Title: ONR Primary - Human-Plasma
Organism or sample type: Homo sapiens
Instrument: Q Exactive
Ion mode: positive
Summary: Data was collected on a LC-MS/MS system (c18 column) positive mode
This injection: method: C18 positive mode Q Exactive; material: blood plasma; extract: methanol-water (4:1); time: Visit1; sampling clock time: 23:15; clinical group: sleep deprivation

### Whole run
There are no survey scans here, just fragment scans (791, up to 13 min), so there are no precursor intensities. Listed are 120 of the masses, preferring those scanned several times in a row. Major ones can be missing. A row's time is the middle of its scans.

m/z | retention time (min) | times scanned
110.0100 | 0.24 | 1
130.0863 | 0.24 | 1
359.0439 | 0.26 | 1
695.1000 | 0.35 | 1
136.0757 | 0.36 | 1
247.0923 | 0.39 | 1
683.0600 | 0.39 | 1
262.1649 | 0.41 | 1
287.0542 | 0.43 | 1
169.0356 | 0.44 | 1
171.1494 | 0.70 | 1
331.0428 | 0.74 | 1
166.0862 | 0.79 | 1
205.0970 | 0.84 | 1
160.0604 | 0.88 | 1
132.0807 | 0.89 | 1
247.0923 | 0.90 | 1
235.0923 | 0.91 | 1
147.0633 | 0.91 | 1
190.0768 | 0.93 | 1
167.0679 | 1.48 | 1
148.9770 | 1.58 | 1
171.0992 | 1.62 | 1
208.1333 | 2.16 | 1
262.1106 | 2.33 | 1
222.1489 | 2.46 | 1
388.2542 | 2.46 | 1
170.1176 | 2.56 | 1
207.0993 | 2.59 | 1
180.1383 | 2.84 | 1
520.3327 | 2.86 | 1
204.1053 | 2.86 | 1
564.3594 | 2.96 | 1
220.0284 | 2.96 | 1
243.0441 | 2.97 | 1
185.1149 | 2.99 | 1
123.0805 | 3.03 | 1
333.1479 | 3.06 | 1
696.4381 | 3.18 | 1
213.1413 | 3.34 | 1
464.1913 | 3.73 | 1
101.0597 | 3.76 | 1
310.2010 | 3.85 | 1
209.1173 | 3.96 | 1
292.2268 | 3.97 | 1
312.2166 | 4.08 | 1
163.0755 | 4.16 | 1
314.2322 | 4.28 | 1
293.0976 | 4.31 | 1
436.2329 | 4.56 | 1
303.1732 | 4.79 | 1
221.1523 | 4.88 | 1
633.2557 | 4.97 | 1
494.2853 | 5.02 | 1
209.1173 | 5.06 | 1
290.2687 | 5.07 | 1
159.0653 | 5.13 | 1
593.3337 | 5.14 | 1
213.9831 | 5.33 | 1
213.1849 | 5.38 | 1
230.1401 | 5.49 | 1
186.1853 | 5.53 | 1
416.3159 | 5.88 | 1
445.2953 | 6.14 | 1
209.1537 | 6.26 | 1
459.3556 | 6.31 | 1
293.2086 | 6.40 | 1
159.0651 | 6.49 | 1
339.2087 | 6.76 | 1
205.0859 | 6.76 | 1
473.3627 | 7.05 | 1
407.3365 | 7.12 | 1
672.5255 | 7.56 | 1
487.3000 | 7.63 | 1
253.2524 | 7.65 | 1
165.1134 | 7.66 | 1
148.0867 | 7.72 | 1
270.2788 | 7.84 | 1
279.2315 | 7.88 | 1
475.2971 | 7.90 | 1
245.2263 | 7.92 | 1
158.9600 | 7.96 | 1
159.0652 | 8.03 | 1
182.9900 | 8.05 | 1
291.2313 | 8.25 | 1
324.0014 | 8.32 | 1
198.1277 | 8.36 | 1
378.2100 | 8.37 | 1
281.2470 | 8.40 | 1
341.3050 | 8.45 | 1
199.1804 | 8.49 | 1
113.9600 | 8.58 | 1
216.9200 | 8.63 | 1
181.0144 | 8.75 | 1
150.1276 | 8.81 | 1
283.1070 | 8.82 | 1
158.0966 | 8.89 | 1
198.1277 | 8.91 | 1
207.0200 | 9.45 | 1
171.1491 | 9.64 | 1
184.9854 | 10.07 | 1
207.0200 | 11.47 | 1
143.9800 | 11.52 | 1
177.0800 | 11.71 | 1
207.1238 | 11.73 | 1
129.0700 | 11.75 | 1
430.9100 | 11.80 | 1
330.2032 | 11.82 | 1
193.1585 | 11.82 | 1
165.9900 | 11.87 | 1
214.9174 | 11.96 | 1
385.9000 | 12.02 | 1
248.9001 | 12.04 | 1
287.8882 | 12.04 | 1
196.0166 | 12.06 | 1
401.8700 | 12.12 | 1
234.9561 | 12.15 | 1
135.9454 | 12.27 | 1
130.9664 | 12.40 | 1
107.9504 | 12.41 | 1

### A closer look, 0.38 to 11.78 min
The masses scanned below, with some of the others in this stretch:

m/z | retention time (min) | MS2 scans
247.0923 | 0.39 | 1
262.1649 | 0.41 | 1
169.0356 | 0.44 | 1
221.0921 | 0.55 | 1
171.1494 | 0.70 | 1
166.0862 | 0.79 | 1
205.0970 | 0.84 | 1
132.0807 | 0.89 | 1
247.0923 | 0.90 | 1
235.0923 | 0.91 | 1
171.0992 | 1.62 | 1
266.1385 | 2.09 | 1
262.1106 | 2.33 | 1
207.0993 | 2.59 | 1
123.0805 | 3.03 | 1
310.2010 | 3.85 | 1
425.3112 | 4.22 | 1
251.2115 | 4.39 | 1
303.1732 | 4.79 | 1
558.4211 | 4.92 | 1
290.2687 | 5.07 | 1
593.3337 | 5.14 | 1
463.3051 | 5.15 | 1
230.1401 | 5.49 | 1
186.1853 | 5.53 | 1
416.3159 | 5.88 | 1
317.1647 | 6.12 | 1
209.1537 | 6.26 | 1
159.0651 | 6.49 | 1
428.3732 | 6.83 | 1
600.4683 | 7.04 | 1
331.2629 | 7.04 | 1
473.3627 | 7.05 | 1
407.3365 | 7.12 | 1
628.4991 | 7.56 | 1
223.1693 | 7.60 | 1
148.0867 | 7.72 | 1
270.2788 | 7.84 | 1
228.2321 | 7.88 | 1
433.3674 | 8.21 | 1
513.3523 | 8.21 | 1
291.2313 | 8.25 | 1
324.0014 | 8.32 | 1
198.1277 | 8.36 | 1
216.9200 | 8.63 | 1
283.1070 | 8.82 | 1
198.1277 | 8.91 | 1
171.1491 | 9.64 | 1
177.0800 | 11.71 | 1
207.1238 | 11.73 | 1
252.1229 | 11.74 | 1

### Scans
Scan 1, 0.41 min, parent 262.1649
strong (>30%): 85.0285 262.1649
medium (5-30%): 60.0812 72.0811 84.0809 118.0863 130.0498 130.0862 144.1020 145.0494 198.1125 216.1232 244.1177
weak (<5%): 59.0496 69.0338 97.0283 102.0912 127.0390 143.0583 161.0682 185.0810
Lipid: CAR 5:0;O (C12H23NO5, [M+H]+). The places of the oxygens and of any double bond are not determined.
Fragment ions:
- 59.0496 = C3H7O+
- 60.0812 = C3H10N+
- 72.0811 = C4H10N+
- 84.0809 = C5H10N+
- 85.0285 = C4H5O2+
- 97.0283 = C5H5O2+
- 118.0863 = C5H12NO2+
- 127.0390 = C6H7O3+
- 130.0498 = C5H8NO3+
- 130.0862 = C6H12NO2+
- 144.1020 = C7H14NO2+
- 145.0494 = C6H9O4+
- 198.1125 = C10H16NO3+
- 216.1232 = C10H18NO4+
- 262.1649 = C12H24NO5+ (precursor)

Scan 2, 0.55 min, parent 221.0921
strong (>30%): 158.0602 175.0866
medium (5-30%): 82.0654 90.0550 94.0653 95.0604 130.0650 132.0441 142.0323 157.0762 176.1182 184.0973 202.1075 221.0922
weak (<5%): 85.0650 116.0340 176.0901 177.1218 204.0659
C11H13N2O3+; most likely C11H12N2O3 as [M+H]+. No structure assigned.
Fragment ions:
- 82.0654 = C5H8N+
- 90.0550 = C3H8NO2+
- 94.0653 = C6H8N+
- 95.0604 = C5H7N2+
- 130.0650 = C9H8N+
- 132.0441 = C8H6NO+
- 157.0762 = C10H9N2+
- 158.0602 = C10H8NO+
- 175.0866 = C10H11N2O+
- 204.0659 = C11H10NO3+
- 221.0922 = C11H13N2O3+ (precursor)
Chance of each structure for C11H12N2O3 [M+H]+:
- Oxindolylalanine, NC(CC1C(=O)Nc2ccccc21)C(=O)O 0.33
- O=C(O)C1CC2c3ccccc3NOC2N1 0.03
- not listed 0.64

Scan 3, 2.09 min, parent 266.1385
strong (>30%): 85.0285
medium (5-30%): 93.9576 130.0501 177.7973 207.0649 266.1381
Ion formula C14H20NO4+; adduct and structure open.
Fragment ions:
- 85.0285 = C4H5O2+
- 130.0501 = C5H8NO3+
- 207.0649 = C11H11O4+
- 266.1381 = C14H20NO4+ (precursor)

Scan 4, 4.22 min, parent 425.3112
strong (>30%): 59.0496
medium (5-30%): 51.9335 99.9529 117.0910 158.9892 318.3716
[M+H]+ of C21H44O8, probably PPG (7), CC(O)COC(C)COC(C)COC(C)COC(C)COC(C)COC(C)CO. Class: Organooxygen compounds.
Fragment ions:
- 59.0496 = C3H7O+
- 117.0910 = C6H13O2+
Chance of each structure for C21H44O8 [M+H]+:
- PPG (7), CC(O)COC(C)COC(C)COC(C)COC(C)COC(C)COC(C)CO 0.79
- not listed 0.21

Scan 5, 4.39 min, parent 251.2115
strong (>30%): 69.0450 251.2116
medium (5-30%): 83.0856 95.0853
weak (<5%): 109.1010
C15H27N2O+; most likely C15H26N2O as [M+H]+. No structure assigned.
Fragment ions:
- 69.0450 = C3H5N2+
- 83.0856 = C6H11+
- 95.0853 = C7H11+
- 251.2116 = C15H27N2O+ (precursor)
Chance of each structure for C15H26N2O [M+H]+:
- 2-imidazol-1-ylcyclododecan-1-ol, OC1CCCCCCCCCCC1n1ccnc1 0.46
- 2-pyrazol-1-ylcyclododecan-1-ol, OC1CCCCCCCCCCC1n1cccn1 0.10
- 1-imidazol-1-yldodecan-1-one, CCCCCCCCCCCC(=O)n1ccnc1 0.03
- not listed 0.41

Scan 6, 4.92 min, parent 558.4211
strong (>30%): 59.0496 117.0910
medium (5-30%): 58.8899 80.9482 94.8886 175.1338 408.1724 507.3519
Fragments with one fitting formula: 117.0910 C6H13O2+, 59.0496 C3H7O+.

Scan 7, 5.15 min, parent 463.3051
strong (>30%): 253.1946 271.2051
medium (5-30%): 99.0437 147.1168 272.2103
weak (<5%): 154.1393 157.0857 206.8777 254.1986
C27H43O6+; most likely C27H42O6 as [M+H]+. No structure assigned. Class: Steroids and steroid derivatives.
Fragment ions:
- 99.0437 = C5H7O2+
- 147.1168 = C11H15+
- 157.0857 = C8H13O3+
- 253.1946 = C19H25+
- 271.2051 = C19H27O+

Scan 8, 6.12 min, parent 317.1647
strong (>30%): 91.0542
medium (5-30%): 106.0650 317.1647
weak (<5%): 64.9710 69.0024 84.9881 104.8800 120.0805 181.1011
C21H21N2O+; most likely C21H20N2O as [M+H]+. No structure assigned.
Fragment ions:
- 91.0542 = C7H7+
- 106.0650 = C7H8N+
- 317.1647 = C21H21N2O+ (precursor)
Chance of each structure for C21H20N2O [M+H]+:
- N,N-dibenzyl-N'-phenylurea, O=C(Nc1ccccc1)N(Cc1ccccc1)Cc1ccccc1 0.48
- O=C(NCc1ccccc1)N(Cc1ccccc1)c1ccccc1 0.03
- not listed 0.49

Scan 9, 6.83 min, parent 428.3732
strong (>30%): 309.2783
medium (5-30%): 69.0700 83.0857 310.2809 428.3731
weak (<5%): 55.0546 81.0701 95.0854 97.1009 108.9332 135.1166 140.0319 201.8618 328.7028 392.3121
Ion formula C25H50NO4+; adduct and structure open.
Fragment ions:
- 69.0700 = C5H9+
- 83.0857 = C6H11+
- 97.1009 = C7H13+
- 309.2783 = C20H37O2+
- 428.3731 = C25H50NO4+ (precursor)

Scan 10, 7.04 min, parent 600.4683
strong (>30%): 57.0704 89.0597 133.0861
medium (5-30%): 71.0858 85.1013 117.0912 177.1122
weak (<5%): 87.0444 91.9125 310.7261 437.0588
Putatively Polidocanol (C30H62O10, [M+NH4]+): CCCCCCCCCCCCOCCOCCOCCOCCOCCOCCOCCOCCOCCO Chain, branch and double-bond positions are not determined. (Organic oxygen compounds / Organooxygen compounds).
Fragment ions:
- 57.0704 = C4H9+
- 71.0858 = C5H11+
- 85.1013 = C6H13+
- 89.0597 = C4H9O2+
- 117.0912 = C6H13O2+
- 133.0861 = C6H13O3+
- 177.1122 = C8H17O4+

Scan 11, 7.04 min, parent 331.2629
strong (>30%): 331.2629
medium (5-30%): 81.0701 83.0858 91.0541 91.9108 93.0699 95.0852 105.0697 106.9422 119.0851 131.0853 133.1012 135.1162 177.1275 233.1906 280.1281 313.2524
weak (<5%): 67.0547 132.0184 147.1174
Ion formula C22H35O2+; adduct and structure open. Class: Fatty Acyls.
Fragment ions:
- 67.0547 = C5H7+
- 81.0701 = C6H9+
- 83.0858 = C6H11+
- 91.0541 = C7H7+
- 93.0699 = C7H9+
- 95.0852 = C7H11+
- 105.0697 = C8H9+
- 119.0851 = C9H11+
- 131.0853 = C10H11+
- 133.1012 = C10H13+
- 135.1162 = C10H15+
- 147.1174 = C11H15+
- 177.1275 = C12H17O+
- 233.1906 = C16H25O+
- 313.2524 = C22H33O+
- 331.2629 = C22H35O2+ (precursor)

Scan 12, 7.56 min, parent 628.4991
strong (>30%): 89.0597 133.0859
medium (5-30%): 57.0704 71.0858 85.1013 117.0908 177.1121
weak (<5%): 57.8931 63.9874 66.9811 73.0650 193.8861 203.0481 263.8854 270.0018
C32H70NO10+; most likely C32H66O10 as [M+NH4]+. No structure assigned. Class: Organooxygen compounds.
Fragment ions:
- 57.0704 = C4H9+
- 71.0858 = C5H11+
- 85.1013 = C6H13+
- 89.0597 = C4H9O2+
- 117.0908 = C6H13O2+
- 133.0859 = C6H13O3+
- 177.1121 = C8H17O4+
Chance of each structure for C32H66O10 [M+NH4]+:
- CCCCCCCCCCCCCCOCCOCCOCCOCCOCCOCCOCCOCCOCCO 0.50
- not listed 0.50

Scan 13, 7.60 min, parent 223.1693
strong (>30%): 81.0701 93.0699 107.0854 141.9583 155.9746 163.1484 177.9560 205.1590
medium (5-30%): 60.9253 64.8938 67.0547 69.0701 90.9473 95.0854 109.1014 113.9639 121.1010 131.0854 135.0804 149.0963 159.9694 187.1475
Ion formula probably C14H23O2+.
Fragment ions:
- 67.0547 = C5H7+
- 69.0701 = C5H9+
- 81.0701 = C6H9+
- 93.0699 = C7H9+
- 95.0854 = C7H11+
- 107.0854 = C8H11+
- 109.1014 = C8H13+
- 121.1010 = C9H13+
- 135.0804 = C9H11O+
- 149.0963 = C10H13O+
- 163.1484 = C12H19+
- 187.1475 = C14H19+
- 205.1590 = C14H21O+

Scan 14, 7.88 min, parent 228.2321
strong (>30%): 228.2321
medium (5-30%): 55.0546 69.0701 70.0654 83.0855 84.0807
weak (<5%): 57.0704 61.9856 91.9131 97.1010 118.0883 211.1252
Ion formula C14H30NO+; adduct and structure open.
Fragment ions:
- 55.0546 = C4H7+
- 57.0704 = C4H9+
- 69.0701 = C5H9+
- 70.0654 = C4H8N+
- 83.0855 = C6H11+
- 84.0807 = C5H10N+
- 97.1010 = C7H13+
- 228.2321 = C14H30NO+ (precursor)

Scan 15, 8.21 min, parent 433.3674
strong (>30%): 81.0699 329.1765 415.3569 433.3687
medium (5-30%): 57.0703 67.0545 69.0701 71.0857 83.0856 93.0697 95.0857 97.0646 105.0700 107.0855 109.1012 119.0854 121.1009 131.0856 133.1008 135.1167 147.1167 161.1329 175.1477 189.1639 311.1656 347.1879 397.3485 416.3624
Ion formula C28H49O3+; adduct and structure open.
Fragment ions:
- 57.0703 = C4H9+
- 67.0545 = C5H7+
- 69.0701 = C5H9+
- 71.0857 = C5H11+
- 81.0699 = C6H9+
- 83.0856 = C6H11+
- 93.0697 = C7H9+
- 95.0857 = C7H11+
- 97.0646 = C6H9O+
- 105.0700 = C8H9+
- 107.0855 = C8H11+
- 109.1012 = C8H13+
- 119.0854 = C9H11+
- 121.1009 = C9H13+
- 131.0856 = C10H11+
- 133.1008 = C10H13+
- 135.1167 = C10H15+
- 147.1167 = C11H15+
- 161.1329 = C12H17+
- 175.1477 = C13H19+
- 189.1639 = C14H21+
- 415.3569 = C28H47O2+
- 433.3687 = C28H49O3+ (precursor)

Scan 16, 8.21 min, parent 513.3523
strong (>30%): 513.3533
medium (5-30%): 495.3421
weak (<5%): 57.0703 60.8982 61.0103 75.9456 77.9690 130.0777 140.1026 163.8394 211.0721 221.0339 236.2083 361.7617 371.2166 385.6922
Mass differences fit H2O to 495.3421. Fragments with one fitting formula: 57.0703 C4H9+.

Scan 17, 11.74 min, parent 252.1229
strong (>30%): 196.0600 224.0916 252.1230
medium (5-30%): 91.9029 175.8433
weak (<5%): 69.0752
C13H18NO4+; most likely C13H17NO4 as [M+H]+. No structure assigned.
Fragment ions:
- 196.0600 = C9H10NO4+
- 224.0916 = C11H14NO4+
- 252.1230 = C13H18NO4+ (precursor)
Chance of each structure for C13H17NO4 [M+H]+:
- CCOC(=O)c1cc(C(=O)OCC)c(C)nc1C 0.44
- not listed 0.56

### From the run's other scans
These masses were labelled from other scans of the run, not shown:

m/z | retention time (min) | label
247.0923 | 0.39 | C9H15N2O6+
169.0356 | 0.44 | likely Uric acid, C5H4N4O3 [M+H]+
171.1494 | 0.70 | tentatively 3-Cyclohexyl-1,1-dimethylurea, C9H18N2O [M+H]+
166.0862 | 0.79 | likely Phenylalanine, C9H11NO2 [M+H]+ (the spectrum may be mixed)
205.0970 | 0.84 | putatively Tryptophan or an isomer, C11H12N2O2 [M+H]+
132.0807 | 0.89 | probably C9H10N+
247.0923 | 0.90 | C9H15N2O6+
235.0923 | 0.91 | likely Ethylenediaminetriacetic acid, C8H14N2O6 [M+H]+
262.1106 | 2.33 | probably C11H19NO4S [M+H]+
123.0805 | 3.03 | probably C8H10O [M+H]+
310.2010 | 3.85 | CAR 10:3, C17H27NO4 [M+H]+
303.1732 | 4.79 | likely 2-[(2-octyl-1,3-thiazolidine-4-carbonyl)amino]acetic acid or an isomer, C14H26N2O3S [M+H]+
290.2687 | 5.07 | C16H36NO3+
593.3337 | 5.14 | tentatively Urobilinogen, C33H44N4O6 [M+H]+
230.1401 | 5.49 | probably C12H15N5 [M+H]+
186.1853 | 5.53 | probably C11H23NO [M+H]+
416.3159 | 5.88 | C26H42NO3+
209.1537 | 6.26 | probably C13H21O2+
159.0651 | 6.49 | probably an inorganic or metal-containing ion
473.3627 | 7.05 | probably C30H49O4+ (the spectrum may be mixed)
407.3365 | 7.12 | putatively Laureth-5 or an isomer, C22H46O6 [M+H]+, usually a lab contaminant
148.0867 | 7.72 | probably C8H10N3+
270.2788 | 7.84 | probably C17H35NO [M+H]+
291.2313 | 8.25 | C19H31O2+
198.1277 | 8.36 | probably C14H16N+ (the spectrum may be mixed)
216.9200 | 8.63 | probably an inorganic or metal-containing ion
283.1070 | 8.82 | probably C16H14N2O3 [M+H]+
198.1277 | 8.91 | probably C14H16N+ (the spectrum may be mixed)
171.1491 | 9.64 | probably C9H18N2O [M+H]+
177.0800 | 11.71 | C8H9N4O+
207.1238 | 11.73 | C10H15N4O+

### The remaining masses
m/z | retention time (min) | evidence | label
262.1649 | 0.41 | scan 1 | CAR 5:0;O, C12H23NO5 [M+H]+
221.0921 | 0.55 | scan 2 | probably C11H12N2O3 [M+H]+
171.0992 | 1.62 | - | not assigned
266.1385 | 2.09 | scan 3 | C14H20NO4+
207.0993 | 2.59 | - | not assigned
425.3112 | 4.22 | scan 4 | likely PPG (7), C21H44O8 [M+H]+, usually a lab contaminant
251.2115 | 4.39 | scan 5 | probably C15H26N2O [M+H]+
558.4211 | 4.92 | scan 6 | not assigned
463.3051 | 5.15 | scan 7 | probably C27H42O6 [M+H]+
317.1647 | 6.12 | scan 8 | probably C21H20N2O [M+H]+
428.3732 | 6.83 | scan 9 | C25H50NO4+
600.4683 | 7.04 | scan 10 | putatively Polidocanol or an isomer, C30H62O10 [M+NH4]+, usually a lab contaminant
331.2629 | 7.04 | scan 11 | C22H35O2+
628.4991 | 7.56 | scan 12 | probably C32H66O10 [M+NH4]+
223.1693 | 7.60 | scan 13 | tentatively C14H23O2+
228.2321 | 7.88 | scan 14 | C14H30NO+
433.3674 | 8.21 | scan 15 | C28H49O3+
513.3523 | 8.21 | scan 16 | not assigned
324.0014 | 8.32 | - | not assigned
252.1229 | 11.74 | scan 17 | probably C13H17NO4 [M+H]+